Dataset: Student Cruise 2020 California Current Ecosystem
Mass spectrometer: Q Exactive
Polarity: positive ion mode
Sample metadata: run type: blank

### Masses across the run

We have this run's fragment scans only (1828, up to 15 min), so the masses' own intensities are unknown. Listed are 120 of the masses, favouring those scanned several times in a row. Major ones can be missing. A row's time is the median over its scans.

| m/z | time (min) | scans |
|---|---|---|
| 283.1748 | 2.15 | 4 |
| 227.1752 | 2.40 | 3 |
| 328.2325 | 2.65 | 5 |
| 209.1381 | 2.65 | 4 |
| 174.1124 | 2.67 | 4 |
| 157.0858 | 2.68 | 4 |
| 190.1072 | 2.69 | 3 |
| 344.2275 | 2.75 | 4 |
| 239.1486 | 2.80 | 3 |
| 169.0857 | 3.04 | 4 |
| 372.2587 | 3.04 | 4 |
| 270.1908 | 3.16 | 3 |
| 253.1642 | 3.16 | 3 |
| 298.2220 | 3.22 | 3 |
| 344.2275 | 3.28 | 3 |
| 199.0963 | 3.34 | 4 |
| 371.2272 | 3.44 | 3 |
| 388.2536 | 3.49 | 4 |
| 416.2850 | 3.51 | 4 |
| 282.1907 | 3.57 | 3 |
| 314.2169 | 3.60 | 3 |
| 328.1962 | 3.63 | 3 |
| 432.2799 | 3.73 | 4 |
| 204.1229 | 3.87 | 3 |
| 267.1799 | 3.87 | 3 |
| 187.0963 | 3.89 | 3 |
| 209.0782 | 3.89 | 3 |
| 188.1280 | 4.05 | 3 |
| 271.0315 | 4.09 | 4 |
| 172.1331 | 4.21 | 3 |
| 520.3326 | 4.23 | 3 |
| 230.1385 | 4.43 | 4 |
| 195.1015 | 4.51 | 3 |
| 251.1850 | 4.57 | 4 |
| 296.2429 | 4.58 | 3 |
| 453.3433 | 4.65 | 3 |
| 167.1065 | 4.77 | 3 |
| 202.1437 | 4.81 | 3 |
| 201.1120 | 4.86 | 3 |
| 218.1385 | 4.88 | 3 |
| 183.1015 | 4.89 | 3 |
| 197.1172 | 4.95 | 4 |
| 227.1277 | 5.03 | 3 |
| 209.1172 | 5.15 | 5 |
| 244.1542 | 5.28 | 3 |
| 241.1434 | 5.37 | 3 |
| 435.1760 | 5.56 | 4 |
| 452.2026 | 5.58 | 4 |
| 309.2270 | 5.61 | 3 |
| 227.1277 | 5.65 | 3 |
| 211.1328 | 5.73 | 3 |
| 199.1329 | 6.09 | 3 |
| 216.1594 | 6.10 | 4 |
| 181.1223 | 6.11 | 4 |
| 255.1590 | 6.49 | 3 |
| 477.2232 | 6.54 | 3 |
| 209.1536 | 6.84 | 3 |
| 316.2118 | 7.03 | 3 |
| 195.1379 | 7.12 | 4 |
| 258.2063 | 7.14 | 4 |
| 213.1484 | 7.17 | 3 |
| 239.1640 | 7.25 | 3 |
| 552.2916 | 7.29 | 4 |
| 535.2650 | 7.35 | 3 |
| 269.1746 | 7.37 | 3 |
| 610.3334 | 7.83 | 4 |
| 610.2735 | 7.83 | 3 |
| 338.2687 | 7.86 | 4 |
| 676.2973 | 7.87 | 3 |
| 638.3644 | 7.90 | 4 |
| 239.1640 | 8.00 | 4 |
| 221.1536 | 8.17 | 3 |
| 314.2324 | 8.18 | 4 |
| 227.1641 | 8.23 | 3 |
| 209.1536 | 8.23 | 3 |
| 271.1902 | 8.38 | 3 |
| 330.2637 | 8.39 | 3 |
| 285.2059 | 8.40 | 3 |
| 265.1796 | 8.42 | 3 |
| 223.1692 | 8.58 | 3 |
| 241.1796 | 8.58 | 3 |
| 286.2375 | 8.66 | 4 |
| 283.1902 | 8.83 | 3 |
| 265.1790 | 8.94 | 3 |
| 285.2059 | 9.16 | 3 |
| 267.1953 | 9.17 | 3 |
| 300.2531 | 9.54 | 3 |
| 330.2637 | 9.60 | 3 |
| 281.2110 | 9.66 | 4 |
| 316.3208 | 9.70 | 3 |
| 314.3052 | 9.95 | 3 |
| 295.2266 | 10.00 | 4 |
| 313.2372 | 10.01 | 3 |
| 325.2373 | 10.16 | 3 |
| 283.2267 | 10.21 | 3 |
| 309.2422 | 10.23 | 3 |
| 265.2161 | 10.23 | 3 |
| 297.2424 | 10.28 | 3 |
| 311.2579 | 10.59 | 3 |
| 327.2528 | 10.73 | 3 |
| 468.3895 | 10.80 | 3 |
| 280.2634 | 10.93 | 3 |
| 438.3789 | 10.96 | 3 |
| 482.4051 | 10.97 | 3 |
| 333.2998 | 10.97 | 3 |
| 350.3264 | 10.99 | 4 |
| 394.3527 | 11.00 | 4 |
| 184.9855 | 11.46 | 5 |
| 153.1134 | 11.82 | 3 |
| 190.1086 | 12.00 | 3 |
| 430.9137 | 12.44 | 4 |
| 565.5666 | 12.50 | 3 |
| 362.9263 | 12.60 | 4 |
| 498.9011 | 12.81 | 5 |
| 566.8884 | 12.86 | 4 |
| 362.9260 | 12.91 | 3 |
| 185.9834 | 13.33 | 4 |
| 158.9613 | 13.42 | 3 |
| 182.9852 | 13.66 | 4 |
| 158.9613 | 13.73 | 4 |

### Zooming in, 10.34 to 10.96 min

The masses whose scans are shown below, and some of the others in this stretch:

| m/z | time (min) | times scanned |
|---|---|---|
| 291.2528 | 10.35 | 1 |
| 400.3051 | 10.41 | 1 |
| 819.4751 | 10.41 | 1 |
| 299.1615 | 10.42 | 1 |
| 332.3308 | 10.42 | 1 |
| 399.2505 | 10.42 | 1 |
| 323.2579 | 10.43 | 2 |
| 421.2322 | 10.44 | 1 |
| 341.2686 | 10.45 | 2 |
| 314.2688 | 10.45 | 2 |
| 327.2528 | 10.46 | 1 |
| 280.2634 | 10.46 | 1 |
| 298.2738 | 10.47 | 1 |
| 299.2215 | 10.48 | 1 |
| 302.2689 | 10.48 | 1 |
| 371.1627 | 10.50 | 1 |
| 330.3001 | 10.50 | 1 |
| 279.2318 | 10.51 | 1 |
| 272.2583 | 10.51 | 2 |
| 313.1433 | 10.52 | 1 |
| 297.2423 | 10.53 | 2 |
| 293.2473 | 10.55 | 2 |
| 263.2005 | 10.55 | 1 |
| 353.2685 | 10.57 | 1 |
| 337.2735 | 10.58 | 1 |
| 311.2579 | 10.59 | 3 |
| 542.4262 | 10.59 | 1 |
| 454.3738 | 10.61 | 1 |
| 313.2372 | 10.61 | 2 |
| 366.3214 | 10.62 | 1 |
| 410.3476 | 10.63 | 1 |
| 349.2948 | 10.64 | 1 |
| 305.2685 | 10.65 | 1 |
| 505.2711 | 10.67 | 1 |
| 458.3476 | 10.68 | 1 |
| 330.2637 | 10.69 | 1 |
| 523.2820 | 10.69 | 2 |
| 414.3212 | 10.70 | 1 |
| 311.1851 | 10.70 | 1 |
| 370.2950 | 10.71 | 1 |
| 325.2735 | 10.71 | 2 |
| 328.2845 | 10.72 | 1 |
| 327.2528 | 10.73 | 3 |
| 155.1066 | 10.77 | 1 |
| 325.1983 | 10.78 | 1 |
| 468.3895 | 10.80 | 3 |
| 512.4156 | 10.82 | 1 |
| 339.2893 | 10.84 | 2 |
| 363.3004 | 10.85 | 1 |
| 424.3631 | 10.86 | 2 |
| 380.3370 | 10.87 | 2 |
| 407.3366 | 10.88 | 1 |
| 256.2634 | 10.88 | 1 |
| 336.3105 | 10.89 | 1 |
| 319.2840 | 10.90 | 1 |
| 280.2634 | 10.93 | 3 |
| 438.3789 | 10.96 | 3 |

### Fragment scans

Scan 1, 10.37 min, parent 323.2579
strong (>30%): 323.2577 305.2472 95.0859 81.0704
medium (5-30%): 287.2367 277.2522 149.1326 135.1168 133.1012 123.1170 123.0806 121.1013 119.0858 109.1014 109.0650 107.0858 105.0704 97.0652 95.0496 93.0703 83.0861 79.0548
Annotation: Ion formula C20H35O3+; adduct and structure open. Confidence 1.00.
Peaks:
79.0548 C6H7+
81.0704 C6H9+
83.0861 C6H11+
93.0703 C7H9+
95.0496 C6H7O+
95.0859 C7H11+
97.0652 C6H9O+
105.0704 C8H9+
107.0858 C8H11+
109.0650 C7H9O+
109.1014 C8H13+
119.0858 C9H11+
123.0806 C8H11O+
123.1170 C9H15+
133.1012 C10H13+
135.1168 C10H15+
149.1326 C11H17+
323.2577 C20H35O3+ precursor

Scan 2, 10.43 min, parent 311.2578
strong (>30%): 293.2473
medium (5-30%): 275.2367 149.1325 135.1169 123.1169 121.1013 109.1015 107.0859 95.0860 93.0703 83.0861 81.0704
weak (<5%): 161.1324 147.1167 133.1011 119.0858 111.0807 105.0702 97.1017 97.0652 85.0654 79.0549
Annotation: Ion formula C19H35O3+; adduct and structure open.

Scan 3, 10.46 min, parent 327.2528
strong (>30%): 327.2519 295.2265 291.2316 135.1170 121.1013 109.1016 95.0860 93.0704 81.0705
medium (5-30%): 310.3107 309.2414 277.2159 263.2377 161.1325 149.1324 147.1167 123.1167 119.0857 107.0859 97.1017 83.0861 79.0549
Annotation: Mass differences fit CH4O to 295.2265, 2 H2O to 291.2316, CH2O2 + H2O to 263.2377. Small ions: 149.1324 C11H17+, 135.1170 C10H15+, 123.1167 C9H15+, 119.0857 C9H11+, 109.1016 C8H13+, 107.0859 C8H11+, 97.1017 C7H13+, 95.0860 C7H11+, 93.0704 C7H9+, 83.0861 C6H11+, 81.0705 C6H9+, 79.0549 C6H7+.

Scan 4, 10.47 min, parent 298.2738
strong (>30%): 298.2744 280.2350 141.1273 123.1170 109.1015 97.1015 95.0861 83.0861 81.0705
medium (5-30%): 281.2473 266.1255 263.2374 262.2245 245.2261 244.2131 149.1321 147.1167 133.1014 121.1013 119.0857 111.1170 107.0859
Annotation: Ion formula C18H36NO2+; adduct and structure open. Confidence 0.99.
Peaks:
81.0705 C6H9+
83.0861 C6H11+
95.0861 C7H11+
97.1015 C7H13+
107.0859 C8H11+
109.1015 C8H13+
111.1170 C8H15+
119.0857 C9H11+
123.1170 C9H15+
133.1014 C10H13+
141.1273 C9H17O+
147.1167 C11H15+
149.1321 C11H17+
245.2261 C18H29+ (loss of 2 H2O + NH3)
263.2374 C18H31O+ (loss of H2O + NH3)
281.2473 C18H33O2+ (loss of NH3)
298.2744 C18H36NO2+ precursor

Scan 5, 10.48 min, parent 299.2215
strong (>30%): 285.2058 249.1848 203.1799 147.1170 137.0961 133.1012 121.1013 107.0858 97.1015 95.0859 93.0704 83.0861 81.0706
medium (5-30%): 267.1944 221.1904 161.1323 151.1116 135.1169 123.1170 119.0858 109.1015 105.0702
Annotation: A weak lead: FA 16:2;O2 methyl ester, C17H30O4, [M+H]+. Confidence 0.54.
Peaks:
81.0706 C6H9+
83.0861 C6H11+
93.0704 C7H9+
95.0859 C7H11+
97.1015 C7H13+
105.0702 C8H9+
107.0858 C8H11+
109.1015 C8H13+
119.0858 C9H11+
123.1170 C9H15+
133.1012 C10H13+
135.1169 C10H15+
137.0961 C9H13O+
147.1170 C11H15+
151.1116 C10H15O+
161.1323 C12H17+
203.1799 C15H23+
221.1904 C15H25O+ (loss of C2H6O3)
249.1848 C16H25O2+
285.2058 C16H29O4+ (loss of CH2)

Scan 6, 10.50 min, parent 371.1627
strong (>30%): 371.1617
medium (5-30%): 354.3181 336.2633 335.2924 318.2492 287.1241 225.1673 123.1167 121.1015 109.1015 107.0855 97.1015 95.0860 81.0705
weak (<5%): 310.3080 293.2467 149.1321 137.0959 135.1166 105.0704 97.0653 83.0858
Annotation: Reads as siloxane background ion. This scan alone may not settle the call. Confidence 0.93.

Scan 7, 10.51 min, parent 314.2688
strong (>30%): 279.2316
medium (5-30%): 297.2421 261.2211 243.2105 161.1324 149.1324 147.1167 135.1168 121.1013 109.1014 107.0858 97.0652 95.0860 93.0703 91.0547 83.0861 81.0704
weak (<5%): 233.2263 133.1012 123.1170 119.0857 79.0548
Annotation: Likely formula C18H32O3 ([M+NH4]+, ion C18H36NO3+). Confidence 0.98.
Peaks:
79.0548 C6H7+
81.0704 C6H9+
83.0861 C6H11+
91.0547 C7H7+
93.0703 C7H9+
95.0860 C7H11+
97.0652 C6H9O+
107.0858 C8H11+
109.1014 C8H13+
123.1170 C9H15+
133.1012 C10H13+
135.1168 C10H15+
147.1167 C11H15+
149.1324 C11H17+
161.1324 C12H17+
243.2105 C18H27+
261.2211 C18H29O+ (loss of 2 H2O + NH3)
279.2316 C18H31O2+ (loss of H2O + NH3)

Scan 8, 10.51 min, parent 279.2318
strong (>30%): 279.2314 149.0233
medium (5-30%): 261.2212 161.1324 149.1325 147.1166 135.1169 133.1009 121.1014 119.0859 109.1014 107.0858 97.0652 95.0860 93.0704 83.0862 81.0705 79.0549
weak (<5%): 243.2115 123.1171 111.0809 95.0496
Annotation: Comes out with scan 7, and together they fit one molecule, C18H32O3, as [M+NH4]+ there and [M+H-H2O]+ here. So this ion is probably C18H31O2+.
Peaks:
79.0549 C6H7+
81.0705 C6H9+
83.0862 C6H11+
93.0704 C7H9+
95.0496 C6H7O+
95.0860 C7H11+
97.0652 C6H9O+
107.0858 C8H11+
109.1014 C8H13+
111.0809 C7H11O+
119.0859 C9H11+
123.1171 C9H15+
133.1009 C10H13+
135.1169 C10H15+
147.1166 C11H15+
149.1325 C11H17+
161.1324 C12H17+
243.2115 C18H27+ (loss of 2 H2O)
261.2212 C18H29O+ (loss of H2O)
279.2314 C18H31O2+ precursor

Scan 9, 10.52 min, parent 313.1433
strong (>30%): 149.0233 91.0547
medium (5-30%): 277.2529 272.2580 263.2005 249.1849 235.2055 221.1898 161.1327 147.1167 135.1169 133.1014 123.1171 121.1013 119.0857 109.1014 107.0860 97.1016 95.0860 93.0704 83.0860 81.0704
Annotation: [M+H]+ of C19H20O4; a weak lead is Benzyl butyl phthalate, CCCCOC(=O)c1ccccc1C(=O)OCc1ccccc1 or something close to it. Confidence 0.64.
Ranked candidates for C19H20O4 [M+H]+:
Benzyl butyl phthalate, CCCCOC(=O)c1ccccc1C(=O)OCc1ccccc1 0.12
not listed 0.88
Peaks:
81.0704 C6H9+
83.0860 C6H11+
91.0547 C7H7+
93.0704 C7H9+
95.0860 C7H11+
97.1016 C7H13+
107.0860 C8H11+
109.1014 C8H13+
119.0857 C9H11+
123.1171 C9H15+
133.1014 C10H13+
135.1169 C10H15+
147.1167 C11H15+
149.0233 C8H5O3+
161.1327 C12H17+

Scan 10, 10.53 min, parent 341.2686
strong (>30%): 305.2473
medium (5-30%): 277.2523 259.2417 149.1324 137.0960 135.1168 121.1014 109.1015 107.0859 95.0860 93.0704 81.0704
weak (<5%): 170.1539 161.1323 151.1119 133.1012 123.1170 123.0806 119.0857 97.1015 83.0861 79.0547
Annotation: Ion formula C20H37O4+; adduct and structure open.

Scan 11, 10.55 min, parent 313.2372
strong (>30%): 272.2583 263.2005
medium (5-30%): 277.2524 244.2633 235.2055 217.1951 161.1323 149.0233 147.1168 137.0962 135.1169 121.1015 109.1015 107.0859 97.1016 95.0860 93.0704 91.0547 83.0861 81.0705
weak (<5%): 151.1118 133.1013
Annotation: A weak lead: FA 17:2;O2 methyl ester, C18H32O4, [M+H]+. Confidence 0.53.
Peaks:
81.0705 C6H9+
83.0861 C6H11+
91.0547 C7H7+
93.0704 C7H9+
95.0860 C7H11+
97.1016 C7H13+
107.0859 C8H11+
109.1015 C8H13+
133.1013 C10H13+
135.1169 C10H15+
137.0962 C9H13O+
147.1168 C11H15+
151.1118 C10H15O+
161.1323 C12H17+
217.1951 C16H25+
235.2055 C16H27O+ (loss of C2H6O3)
263.2005 C17H27O2+

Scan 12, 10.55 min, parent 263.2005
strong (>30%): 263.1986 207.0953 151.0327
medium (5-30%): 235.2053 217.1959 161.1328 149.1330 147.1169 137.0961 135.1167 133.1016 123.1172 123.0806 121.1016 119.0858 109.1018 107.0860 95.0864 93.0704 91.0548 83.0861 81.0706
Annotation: Elutes with scan 5, and together they fit one molecule, C17H30O4, as [M+H]+ there and [M+H-2H2O]+ here. So this ion is probably C17H27O2+.
Peaks:
81.0706 C6H9+
83.0861 C6H11+
91.0548 C7H7+
93.0704 C7H9+
95.0864 C7H11+
107.0860 C8H11+
109.1018 C8H13+
119.0858 C9H11+
123.0806 C8H11O+
123.1172 C9H15+
133.1016 C10H13+
135.1167 C10H15+
137.0961 C9H13O+
147.1169 C11H15+
149.1330 C11H17+
161.1328 C12H17+
217.1959 C16H25+ (loss of CH2O2)
235.2053 C16H27O+ (loss of CO)
263.1986 C17H27O2+ precursor

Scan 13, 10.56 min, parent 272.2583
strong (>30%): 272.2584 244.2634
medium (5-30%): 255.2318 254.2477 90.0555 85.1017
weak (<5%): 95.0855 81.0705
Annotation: A weak lead: NAE 14:0, C16H33NO2, [M+H]+. Confidence 0.54.
Peaks:
85.1017 C6H13+
90.0555 C3H8NO2+
244.2634 C15H34NO+ (loss of CO)
254.2477 C16H32NO+ (loss of H2O)
255.2318 C16H31O2+ (loss of NH3)
272.2584 C16H34NO2+ precursor

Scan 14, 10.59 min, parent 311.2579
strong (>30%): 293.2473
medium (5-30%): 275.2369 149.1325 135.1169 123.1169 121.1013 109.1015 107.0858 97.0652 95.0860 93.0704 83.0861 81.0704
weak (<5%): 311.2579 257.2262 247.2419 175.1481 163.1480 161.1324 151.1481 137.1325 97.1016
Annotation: Ion formula C19H35O3+; adduct and structure open.

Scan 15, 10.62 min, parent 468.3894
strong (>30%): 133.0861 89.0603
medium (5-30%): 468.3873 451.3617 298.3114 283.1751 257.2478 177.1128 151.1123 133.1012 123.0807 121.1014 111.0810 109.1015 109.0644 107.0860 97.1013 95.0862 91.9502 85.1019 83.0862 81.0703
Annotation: Likely formula C24H50O7 ([M+NH4]+, ion C24H54NO7+). Confidence 0.76.
Ranked candidates for C24H50O7 [M+NH4]+:
Hexaethylene glycol monododecyl ether, CCCCCCCCCCCCOCCOCCOCCOCCOCCOCCO 0.38
CCCCCCCCCCC(C)OCCOCCOCCOCCOCCOCCO (in silico) 0.05
not listed 0.57
Peaks:
81.0703 C6H9+
83.0862 C6H11+
85.1019 C6H13+
95.0862 C7H11+
97.1013 C7H13+
107.0860 C8H11+
109.0644 C7H9O+
109.1015 C8H13+
111.0810 C7H11O+
123.0807 C8H11O+
133.1012 C10H13+
151.1123 C10H15O+
257.2478 C16H33O2+
283.1751 C12H27O7+
468.3873 C24H54NO7+ precursor

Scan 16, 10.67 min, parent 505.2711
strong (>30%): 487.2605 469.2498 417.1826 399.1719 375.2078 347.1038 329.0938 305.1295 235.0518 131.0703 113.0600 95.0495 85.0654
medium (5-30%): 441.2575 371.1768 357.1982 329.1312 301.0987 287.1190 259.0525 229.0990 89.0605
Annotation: Mass differences fit CH2O2 + H2O to 441.2575. Small ions: 131.0703 C6H11O3+, 113.0600 C6H9O2+, 95.0495 C6H7O+, 85.0654 C5H9O+.

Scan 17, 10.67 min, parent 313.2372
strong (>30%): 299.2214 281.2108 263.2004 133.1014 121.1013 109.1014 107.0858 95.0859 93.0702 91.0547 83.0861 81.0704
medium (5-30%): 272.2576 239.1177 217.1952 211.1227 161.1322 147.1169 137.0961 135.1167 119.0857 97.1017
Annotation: Likely formula C18H32O4 ([M+H]+, ion C18H33O4+). Confidence 0.83.
Peaks:
81.0704 C6H9+
83.0861 C6H11+
91.0547 C7H7+
93.0702 C7H9+
95.0859 C7H11+
97.1017 C7H13+
107.0858 C8H11+
109.1014 C8H13+
119.0857 C9H11+
133.1014 C10H13+
135.1167 C10H15+
137.0961 C9H13O+
147.1169 C11H15+
161.1322 C12H17+
217.1952 C16H25+
263.2004 C17H27O2+

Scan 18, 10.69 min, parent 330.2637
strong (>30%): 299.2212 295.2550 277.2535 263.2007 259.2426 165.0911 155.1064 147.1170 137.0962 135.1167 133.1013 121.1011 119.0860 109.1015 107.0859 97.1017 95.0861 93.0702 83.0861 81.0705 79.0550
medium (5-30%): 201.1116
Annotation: Appears at about the same time as scan 11, and the two masses fit one molecule, C18H32O4, as [M+H]+ there and [M+NH4]+ here. That would make the ion C18H36NO4+.
Peaks:
79.0550 C6H7+
81.0705 C6H9+
83.0861 C6H11+
93.0702 C7H9+
95.0861 C7H11+
97.1017 C7H13+
107.0859 C8H11+
109.1015 C8H13+
119.0860 C9H11+
133.1013 C10H13+
135.1167 C10H15+
137.0962 C9H13O+
147.1170 C11H15+
155.1064 C9H15O2+
165.0911 C10H13O2+
263.2007 C17H27O2+

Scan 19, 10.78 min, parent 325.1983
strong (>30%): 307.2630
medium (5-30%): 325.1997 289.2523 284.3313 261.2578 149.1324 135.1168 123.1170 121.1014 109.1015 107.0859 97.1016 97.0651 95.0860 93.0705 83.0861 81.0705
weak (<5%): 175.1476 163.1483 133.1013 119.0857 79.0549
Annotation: Small ions: 149.1324 C11H17+, 135.1168 C10H15+, 123.1170 C9H15+, 109.1015 C8H13+, 107.0859 C8H11+, 97.1016 C7H13+, 97.0651 C6H9O+, 95.0860 C7H11+, 93.0705 C7H9+, 83.0861 C6H11+, 81.0705 C6H9+.

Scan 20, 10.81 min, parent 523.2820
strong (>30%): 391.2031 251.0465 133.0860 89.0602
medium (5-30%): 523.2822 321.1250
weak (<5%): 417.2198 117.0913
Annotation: Small ions: 133.0860 C6H13O3+, 89.0602 C4H9O2+.

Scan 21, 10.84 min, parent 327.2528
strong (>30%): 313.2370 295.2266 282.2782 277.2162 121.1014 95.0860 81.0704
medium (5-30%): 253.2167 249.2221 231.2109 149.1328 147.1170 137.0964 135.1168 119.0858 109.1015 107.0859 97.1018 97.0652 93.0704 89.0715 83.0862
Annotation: Likely formula C19H34O4 ([M+H]+, ion C19H35O4+). Confidence 0.74. Likely class: Fatty Acyls.
Peaks:
81.0704 C6H9+
83.0862 C6H11+
93.0704 C7H9+
95.0860 C7H11+
97.0652 C6H9O+
97.1018 C7H13+
107.0859 C8H11+
109.1015 C8H13+
119.0858 C9H11+
135.1168 C10H15+
137.0964 C9H13O+
147.1170 C11H15+
149.1328 C11H17+
231.2109 C17H27+
249.2221 C17H29O+ (loss of C2H6O3)
253.2167 C16H29O2+ (loss of C3H6O2)
277.2162 C18H29O2+
295.2266 C18H31O3+ (loss of CH4O)

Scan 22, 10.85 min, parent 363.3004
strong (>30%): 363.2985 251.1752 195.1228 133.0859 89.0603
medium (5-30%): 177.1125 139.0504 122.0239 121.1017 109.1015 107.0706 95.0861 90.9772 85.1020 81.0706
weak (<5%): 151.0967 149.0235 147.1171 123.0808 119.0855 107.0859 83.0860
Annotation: Small ions: 151.0967 C6H15O4+, 139.0504 C6H7N2O2+, 133.0859 C6H13O3+, 123.0808 C8H11O+, 119.0855 C9H11+, 109.1015 C8H13+, 107.0706 C4H11O3+, 95.0861 C7H11+, 89.0603 C4H9O2+, 81.0706 C6H9+.

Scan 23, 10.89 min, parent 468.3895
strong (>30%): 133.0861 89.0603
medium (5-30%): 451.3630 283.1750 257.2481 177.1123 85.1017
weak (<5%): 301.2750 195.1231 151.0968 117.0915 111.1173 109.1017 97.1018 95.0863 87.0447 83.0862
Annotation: Likely formula C24H50O7 ([M+NH4]+, ion C24H54NO7+). Confidence 0.82.
Ranked candidates for C24H50O7 [M+NH4]+:
Hexaethylene glycol monododecyl ether, CCCCCCCCCCCCOCCOCCOCCOCCOCCOCCO 0.38
CCCCCCCCCCC(C)OCCOCCOCCOCCOCCOCCO (in silico) 0.05
not listed 0.57
Peaks:
85.1017 C6H13+
97.1018 C7H13+
257.2481 C16H33O2+
283.1750 C12H27O7+
451.3630 C24H51O7+ (loss of NH3)

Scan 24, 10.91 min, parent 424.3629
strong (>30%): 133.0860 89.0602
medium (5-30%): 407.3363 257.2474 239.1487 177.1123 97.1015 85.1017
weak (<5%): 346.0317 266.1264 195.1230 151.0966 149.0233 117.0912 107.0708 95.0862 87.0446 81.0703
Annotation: [M+NH4]+ of C22H46O6; probably Laureth-5, CCCCCCCCCCCCOCCOCCOCCOCCOCCO or a near isomer. Confidence 0.82. Likely class: Organooxygen compounds.
Peaks:
85.1017 C6H13+
97.1015 C7H13+
239.1487 C10H23O6+

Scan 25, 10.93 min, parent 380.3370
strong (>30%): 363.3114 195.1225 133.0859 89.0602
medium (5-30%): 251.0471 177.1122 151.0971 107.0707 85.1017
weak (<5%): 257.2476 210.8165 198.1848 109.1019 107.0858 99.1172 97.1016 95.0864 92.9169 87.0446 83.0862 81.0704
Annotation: [M+NH4]+ of C20H42O5; probably 3,6,9,12-Tetraoxatetracosan-1-ol, CCCCCCCCCCCCOCCOCCOCCOCCO or a near isomer. Confidence 0.82.
Peaks:
81.0704 C6H9+
85.1017 C6H13+
107.0707 C4H11O3+
151.0971 C6H15O4+
195.1225 C8H19O5+
363.3114 C20H43O5+ (loss of NH3)

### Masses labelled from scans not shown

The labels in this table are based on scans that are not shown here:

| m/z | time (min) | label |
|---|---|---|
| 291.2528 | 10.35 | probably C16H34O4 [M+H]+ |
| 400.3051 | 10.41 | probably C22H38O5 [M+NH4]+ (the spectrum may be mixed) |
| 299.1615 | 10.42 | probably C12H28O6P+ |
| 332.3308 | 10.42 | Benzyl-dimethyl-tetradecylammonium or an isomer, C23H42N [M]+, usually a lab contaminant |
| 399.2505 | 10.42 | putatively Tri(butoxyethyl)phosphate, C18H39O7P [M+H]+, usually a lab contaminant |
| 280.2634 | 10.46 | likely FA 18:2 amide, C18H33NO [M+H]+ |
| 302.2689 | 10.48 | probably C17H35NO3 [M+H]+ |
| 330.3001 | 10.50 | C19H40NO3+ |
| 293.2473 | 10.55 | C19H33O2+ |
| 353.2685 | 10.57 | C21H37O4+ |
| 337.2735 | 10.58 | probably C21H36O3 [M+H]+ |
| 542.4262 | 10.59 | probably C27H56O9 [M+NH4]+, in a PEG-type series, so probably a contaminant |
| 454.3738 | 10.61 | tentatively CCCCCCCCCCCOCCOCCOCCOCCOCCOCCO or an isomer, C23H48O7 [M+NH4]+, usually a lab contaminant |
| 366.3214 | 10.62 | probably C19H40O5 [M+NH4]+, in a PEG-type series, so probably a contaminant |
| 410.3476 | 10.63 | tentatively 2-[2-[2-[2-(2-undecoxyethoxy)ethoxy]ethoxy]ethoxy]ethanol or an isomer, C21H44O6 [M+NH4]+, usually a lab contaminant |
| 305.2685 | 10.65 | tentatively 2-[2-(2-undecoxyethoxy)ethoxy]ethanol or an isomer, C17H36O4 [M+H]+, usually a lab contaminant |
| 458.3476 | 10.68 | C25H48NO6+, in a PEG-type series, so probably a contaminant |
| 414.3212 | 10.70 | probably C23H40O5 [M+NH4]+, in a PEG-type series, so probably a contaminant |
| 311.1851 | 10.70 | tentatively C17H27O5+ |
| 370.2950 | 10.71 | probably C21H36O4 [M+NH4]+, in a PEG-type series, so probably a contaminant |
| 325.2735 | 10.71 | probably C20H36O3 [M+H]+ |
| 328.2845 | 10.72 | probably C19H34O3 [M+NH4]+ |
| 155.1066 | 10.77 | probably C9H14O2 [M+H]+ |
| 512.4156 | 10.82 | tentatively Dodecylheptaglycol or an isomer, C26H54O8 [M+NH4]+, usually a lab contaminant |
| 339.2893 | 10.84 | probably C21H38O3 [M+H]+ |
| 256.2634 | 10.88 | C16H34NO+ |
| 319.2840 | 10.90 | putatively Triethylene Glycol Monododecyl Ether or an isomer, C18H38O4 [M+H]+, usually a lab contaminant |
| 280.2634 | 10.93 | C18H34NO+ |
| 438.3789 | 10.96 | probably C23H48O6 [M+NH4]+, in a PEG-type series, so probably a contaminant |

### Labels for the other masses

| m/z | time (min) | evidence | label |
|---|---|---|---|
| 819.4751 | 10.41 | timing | probably [2M+Na]+ of the molecule that gives 399.2505 (putatively Tri(butoxyethyl)phosphate), usually a lab contaminant |
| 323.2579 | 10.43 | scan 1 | C20H35O3+ |
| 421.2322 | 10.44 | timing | probably [M+Na]+ of the molecule that gives 399.2505 (putatively Tri(butoxyethyl)phosphate), usually a lab contaminant |
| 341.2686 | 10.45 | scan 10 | probably C20H37O4+ |
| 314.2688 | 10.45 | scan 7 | probably C18H32O3 [M+NH4]+ |
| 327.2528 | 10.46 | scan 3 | unassigned |
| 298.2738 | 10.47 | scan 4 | C18H36NO2+ |
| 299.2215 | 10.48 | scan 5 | tentatively FA 16:2;O2 methyl ester, C17H30O4 [M+H]+ |
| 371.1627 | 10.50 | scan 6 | probably a siloxane background ion |
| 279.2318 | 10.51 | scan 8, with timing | probably [M+H-H2O]+ of the molecule that gives 314.2688 (C18H32O3) |
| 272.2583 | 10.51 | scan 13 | tentatively NAE 14:0, C16H33NO2 [M+H]+ |
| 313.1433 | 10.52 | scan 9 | tentatively Benzyl butyl phthalate or an isomer, C19H20O4 [M+H]+, usually a lab contaminant |
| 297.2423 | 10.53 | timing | probably [M+H]+ of the molecule that gives 314.2688 (C18H32O3) |
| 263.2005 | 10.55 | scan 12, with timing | probably [M+H-2H2O]+ of the molecule that gives 299.2215 (tentatively FA 16:2;O2 methyl ester) |
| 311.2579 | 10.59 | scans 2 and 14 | probably C19H35O3+ |
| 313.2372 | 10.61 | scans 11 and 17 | tentatively FA 17:2;O2 methyl ester, C18H32O4 [M+H]+ |
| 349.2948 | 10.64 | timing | probably [M+H]+ of the molecule that gives 366.3214 (C19H40O5), in a PEG-type series, so probably a contaminant |
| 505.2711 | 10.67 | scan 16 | unassigned |
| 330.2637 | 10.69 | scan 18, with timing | probably [M+NH4]+ of the molecule that gives 313.2372 (tentatively FA 17:2;O2 methyl ester) |
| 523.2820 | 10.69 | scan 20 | unassigned |
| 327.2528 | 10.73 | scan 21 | probably C19H34O4 [M+H]+ |
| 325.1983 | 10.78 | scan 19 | unassigned |
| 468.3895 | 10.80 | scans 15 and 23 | probably C24H50O7 [M+NH4]+, in a PEG-type series, so probably a contaminant |
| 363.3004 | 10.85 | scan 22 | unassigned |
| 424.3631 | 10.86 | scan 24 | likely Laureth-5 or an isomer, C22H46O6 [M+NH4]+, usually a lab contaminant |
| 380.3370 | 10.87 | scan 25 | likely 3,6,9,12-Tetraoxatetracosan-1-ol or an isomer, C20H42O5 [M+NH4]+, usually a lab contaminant |
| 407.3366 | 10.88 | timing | probably [M+H]+ of the molecule that gives 424.3631 (likely Laureth-5 or an isomer), usually a lab contaminant |
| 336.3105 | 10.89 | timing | probably [M+NH4]+ of the molecule that gives 319.2840 (putatively Triethylene Glycol Monododecyl Ether or an isomer), usually a lab contaminant |

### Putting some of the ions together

- At 10.42 min, 3 masses probably come from one molecule, putatively Tri(butoxyethyl)phosphate (C18H39O7P), usually a lab contaminant: 399.2505 [M+H]+, 421.2322 [M+Na]+ and 819.4751 [2M+Na]+.
- At 10.45 min, 3 masses probably come from one molecule, C18H32O3: 314.2688 [M+NH4]+, 297.2423 [M+H]+ and 279.2318 [M+H-H2O]+.
- At 10.48 min, 2 masses probably come from one molecule, tentatively FA 16:2;O2 methyl ester (C17H30O4): 299.2215 [M+H]+ and 263.2005 [M+H-2H2O]+.
- At 10.61 min, 2 masses probably come from one molecule, tentatively FA 17:2;O2 methyl ester (C18H32O4): 313.2372 [M+H]+ and 330.2637 [M+NH4]+.
- At 10.62 min, 2 masses probably come from one molecule, C19H40O5, in a PEG-type series, so probably a contaminant: 366.3214 [M+NH4]+ and 349.2948 [M+H]+.
- At 10.86 min, 2 masses probably come from one molecule, likely Laureth-5 or an isomer (C22H46O6), usually a lab contaminant: 424.3631 [M+NH4]+ and 407.3366 [M+H]+.
- At 10.90 min, 2 masses probably come from one molecule, putatively Triethylene Glycol Monododecyl Ether or an isomer (C18H38O4), usually a lab contaminant: 319.2840 [M+H]+ and 336.3105 [M+NH4]+.